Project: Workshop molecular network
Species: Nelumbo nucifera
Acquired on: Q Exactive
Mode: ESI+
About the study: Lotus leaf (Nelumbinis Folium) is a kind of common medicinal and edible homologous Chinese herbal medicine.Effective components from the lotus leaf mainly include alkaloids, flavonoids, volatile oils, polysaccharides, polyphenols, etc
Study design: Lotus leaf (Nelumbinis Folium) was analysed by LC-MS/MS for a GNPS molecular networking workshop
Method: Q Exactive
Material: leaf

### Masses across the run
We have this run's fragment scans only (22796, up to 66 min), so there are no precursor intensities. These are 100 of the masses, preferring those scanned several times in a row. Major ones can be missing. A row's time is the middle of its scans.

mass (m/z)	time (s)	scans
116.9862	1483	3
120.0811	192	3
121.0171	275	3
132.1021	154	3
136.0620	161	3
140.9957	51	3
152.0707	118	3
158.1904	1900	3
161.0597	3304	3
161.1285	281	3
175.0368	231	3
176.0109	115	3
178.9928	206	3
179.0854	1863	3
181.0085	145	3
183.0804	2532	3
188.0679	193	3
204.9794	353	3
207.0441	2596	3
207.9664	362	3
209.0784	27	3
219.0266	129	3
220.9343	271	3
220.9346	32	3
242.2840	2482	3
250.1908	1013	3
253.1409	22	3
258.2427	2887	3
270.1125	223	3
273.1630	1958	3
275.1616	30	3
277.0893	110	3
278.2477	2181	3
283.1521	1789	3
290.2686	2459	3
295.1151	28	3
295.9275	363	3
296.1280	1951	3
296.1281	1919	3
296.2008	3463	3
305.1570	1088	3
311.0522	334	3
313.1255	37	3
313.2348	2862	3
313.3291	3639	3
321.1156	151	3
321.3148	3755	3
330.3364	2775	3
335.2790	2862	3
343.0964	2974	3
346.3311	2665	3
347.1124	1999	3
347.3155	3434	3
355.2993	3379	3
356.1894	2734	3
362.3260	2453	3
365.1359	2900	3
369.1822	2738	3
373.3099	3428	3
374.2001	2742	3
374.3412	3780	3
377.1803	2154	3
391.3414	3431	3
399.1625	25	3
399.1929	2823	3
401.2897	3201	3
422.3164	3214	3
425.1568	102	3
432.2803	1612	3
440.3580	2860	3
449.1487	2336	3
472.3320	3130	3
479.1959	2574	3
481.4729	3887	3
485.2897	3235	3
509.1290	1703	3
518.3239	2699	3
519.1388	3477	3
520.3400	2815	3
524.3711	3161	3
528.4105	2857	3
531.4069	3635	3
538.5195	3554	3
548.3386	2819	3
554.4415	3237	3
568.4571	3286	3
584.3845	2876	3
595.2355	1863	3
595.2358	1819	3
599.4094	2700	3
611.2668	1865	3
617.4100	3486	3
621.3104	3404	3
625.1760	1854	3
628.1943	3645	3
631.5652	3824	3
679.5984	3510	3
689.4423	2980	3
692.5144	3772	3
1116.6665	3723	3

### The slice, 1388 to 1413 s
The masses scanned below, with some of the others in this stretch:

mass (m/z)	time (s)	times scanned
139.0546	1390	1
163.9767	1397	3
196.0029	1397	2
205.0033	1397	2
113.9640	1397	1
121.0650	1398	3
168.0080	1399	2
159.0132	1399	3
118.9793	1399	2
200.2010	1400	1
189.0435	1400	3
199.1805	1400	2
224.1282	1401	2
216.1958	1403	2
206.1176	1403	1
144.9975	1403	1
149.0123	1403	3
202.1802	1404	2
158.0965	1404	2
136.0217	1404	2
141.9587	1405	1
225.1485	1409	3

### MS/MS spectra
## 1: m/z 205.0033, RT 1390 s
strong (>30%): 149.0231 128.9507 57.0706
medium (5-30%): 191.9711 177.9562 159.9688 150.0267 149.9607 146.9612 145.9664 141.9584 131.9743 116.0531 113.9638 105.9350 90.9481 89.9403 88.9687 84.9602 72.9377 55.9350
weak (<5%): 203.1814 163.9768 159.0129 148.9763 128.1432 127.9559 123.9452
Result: Likely inorganic or metal-containing ion.

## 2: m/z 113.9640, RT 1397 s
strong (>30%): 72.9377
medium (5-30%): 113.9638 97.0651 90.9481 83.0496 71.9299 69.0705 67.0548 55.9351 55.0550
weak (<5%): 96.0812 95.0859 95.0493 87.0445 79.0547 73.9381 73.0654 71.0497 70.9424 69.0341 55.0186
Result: Probably not a sample metabolite as such: iron adduct ion, FeC2H4NO+.

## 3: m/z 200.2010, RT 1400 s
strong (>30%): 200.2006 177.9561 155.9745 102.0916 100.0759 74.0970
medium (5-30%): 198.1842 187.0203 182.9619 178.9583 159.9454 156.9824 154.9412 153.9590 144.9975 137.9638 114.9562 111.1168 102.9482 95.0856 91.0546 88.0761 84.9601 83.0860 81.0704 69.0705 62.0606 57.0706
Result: The ion is C12H26NO+.

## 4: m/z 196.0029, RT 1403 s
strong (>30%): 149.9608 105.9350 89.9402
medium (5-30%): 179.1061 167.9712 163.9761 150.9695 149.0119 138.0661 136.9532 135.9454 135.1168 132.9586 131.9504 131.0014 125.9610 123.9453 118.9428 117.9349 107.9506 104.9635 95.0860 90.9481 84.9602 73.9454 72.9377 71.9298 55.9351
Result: Likely inorganic or metal-containing ion.

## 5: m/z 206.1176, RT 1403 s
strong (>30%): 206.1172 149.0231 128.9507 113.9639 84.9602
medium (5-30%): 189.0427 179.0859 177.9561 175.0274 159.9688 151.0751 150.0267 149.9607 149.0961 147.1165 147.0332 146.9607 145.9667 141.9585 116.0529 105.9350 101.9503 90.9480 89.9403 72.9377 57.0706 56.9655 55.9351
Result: Ion formula probably C12H16NO2+. Another ion of the same compound would help confirm this. Much of the strong signal is not assigned to this ion.

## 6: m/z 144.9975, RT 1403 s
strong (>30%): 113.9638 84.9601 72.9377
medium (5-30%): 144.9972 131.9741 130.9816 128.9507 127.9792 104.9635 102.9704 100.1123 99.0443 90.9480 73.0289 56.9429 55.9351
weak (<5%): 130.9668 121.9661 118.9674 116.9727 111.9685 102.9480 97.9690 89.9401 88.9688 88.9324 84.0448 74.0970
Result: Likely inorganic or metal-containing ion.

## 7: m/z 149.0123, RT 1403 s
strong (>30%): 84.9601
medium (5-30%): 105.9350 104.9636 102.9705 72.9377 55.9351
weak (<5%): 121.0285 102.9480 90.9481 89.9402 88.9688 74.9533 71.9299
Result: Likely inorganic or metal-containing ion.

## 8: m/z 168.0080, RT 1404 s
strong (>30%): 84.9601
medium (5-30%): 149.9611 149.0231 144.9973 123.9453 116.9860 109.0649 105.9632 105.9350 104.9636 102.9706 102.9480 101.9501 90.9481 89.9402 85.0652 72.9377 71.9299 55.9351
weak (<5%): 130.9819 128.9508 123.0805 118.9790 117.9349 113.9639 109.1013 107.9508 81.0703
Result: Likely inorganic or metal-containing ion.

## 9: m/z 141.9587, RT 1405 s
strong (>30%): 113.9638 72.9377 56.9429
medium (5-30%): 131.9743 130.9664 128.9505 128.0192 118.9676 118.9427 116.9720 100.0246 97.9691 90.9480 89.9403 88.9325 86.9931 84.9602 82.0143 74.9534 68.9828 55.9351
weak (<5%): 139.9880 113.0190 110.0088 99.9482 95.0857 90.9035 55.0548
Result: Likely inorganic or metal-containing ion.

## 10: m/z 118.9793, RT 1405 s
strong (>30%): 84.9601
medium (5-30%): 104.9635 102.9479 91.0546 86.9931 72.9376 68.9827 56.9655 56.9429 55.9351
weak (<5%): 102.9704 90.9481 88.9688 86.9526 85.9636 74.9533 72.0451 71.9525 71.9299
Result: Likely inorganic or metal-containing ion.

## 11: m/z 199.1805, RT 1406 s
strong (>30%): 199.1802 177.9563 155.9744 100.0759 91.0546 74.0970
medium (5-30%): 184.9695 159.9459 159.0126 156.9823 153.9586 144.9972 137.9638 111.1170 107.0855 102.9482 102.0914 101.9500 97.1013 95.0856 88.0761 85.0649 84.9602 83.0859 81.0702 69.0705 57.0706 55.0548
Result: Ion formula probably C11H23N2O+. The call may need more than this one scan.

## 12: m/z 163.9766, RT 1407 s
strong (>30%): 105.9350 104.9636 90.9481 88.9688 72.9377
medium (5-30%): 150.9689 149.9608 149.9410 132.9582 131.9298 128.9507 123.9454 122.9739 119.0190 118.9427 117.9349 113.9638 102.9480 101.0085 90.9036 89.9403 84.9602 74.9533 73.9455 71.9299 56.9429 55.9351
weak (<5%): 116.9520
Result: Likely inorganic or metal-containing ion.

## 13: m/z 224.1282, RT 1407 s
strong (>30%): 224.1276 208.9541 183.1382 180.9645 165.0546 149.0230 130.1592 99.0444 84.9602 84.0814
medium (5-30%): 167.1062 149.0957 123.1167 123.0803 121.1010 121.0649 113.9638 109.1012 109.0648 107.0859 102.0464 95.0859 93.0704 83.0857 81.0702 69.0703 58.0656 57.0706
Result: Ion formula probably C12H18NO3+.
Peaks:
57.0706 = C4H9+
69.0703 = C5H9+
81.0702 = C6H9+
83.0857 = C6H11+
93.0704 = C7H9+
95.0859 = C7H11+
99.0444 = C5H7O2+
102.0464 = C8H6+•
107.0859 = C8H11+
109.0648 = C7H9O+
109.1012 = C8H13+
121.0649 = C8H9O+
121.1010 = C9H13+
123.0803 = C8H11O+
123.1167 = C9H15+
149.0957 = C10H13O+
165.0546 = C9H9O3+
167.1062 = C10H15O2+
224.1276 = C12H18NO3+ (precursor)

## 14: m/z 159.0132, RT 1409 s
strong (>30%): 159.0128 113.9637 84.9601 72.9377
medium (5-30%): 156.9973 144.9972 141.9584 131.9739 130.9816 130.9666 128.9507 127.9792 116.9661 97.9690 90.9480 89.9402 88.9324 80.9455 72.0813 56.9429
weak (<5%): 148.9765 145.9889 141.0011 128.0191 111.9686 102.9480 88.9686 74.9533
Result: Likely inorganic or metal-containing ion.

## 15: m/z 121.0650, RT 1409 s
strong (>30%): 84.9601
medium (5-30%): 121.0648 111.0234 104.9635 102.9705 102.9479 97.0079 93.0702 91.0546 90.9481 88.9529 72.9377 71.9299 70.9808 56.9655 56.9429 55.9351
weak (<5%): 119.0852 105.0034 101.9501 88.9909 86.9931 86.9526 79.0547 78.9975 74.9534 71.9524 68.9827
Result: Ion formula probably C8H9O+. The call may need more than this one scan. Much of the strong signal is not assigned to this ion.

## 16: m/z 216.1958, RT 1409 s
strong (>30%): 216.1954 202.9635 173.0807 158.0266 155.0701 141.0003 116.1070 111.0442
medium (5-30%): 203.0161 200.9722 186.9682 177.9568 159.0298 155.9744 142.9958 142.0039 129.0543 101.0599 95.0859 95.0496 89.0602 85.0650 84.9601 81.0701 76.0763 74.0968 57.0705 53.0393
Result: Ion formula probably C12H26NO2+. Much of the strong signal is not assigned to this ion.

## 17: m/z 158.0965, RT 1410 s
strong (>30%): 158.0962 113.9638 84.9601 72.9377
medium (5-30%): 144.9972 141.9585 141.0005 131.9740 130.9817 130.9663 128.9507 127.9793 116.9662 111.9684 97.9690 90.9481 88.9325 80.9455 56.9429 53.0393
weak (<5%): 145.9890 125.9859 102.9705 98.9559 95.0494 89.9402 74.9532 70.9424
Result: Likely inorganic or metal-containing ion.

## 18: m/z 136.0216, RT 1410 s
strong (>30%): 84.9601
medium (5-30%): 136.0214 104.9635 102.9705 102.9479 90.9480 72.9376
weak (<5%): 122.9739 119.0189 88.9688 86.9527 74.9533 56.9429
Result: Likely inorganic or metal-containing ion.

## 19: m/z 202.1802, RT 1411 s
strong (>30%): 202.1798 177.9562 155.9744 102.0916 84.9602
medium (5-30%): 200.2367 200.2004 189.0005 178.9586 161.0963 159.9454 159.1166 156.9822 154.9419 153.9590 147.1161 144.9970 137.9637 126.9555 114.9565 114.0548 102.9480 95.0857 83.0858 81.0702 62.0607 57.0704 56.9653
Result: The ion is C11H24NO2+. Much of the strong signal is not assigned to this ion.

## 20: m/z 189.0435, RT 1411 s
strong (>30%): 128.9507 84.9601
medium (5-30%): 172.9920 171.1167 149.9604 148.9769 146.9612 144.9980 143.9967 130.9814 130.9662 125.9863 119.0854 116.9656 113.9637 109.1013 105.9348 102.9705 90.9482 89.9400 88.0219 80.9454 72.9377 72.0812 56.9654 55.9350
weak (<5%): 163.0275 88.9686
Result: Low-mass fragments fit 72.0812 C4H10N+.

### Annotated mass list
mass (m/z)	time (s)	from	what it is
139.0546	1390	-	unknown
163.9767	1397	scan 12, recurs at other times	probably an inorganic or metal-containing ion (perhaps background, or a peak's tail)
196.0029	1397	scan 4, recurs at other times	probably an inorganic or metal-containing ion (perhaps background, or a peak's tail)
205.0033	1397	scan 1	probably an inorganic or metal-containing ion
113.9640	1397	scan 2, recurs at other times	probably an iron adduct ion (perhaps background, or a peak's tail)
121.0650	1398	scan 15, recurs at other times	tentatively C8H9O+ (the spectrum may be mixed) (perhaps background, or a peak's tail)
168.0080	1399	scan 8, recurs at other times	probably an inorganic or metal-containing ion (perhaps background, or a peak's tail)
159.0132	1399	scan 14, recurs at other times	probably an inorganic or metal-containing ion (perhaps background, or a peak's tail)
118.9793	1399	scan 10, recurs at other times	probably an inorganic or metal-containing ion (perhaps background, or a peak's tail)
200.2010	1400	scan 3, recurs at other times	probably C12H26NO+ (perhaps background, or a peak's tail)
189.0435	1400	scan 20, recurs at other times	unknown (perhaps background, or a peak's tail)
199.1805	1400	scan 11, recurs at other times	tentatively C11H23N2O+ (perhaps background, or a peak's tail)
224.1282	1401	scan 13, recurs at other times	tentatively C12H18NO3+ (perhaps background, or a peak's tail)
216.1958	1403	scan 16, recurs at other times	tentatively C12H26NO2+ (the spectrum may be mixed) (perhaps background, or a peak's tail)
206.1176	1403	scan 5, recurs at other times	tentatively C12H16NO2+ (the spectrum may be mixed) (perhaps background, or a peak's tail)
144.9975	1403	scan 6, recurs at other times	probably an inorganic or metal-containing ion (perhaps background, or a peak's tail)
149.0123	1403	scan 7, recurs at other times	probably an inorganic or metal-containing ion (perhaps background, or a peak's tail)
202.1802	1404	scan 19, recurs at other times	probably C11H24NO2+ (the spectrum may be mixed) (perhaps background, or a peak's tail)
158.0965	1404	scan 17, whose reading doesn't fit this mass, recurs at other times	unknown (perhaps background, or a peak's tail)
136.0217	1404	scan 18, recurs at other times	probably an inorganic or metal-containing ion (perhaps background, or a peak's tail)
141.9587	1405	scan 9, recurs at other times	probably an inorganic or metal-containing ion (perhaps background, or a peak's tail)
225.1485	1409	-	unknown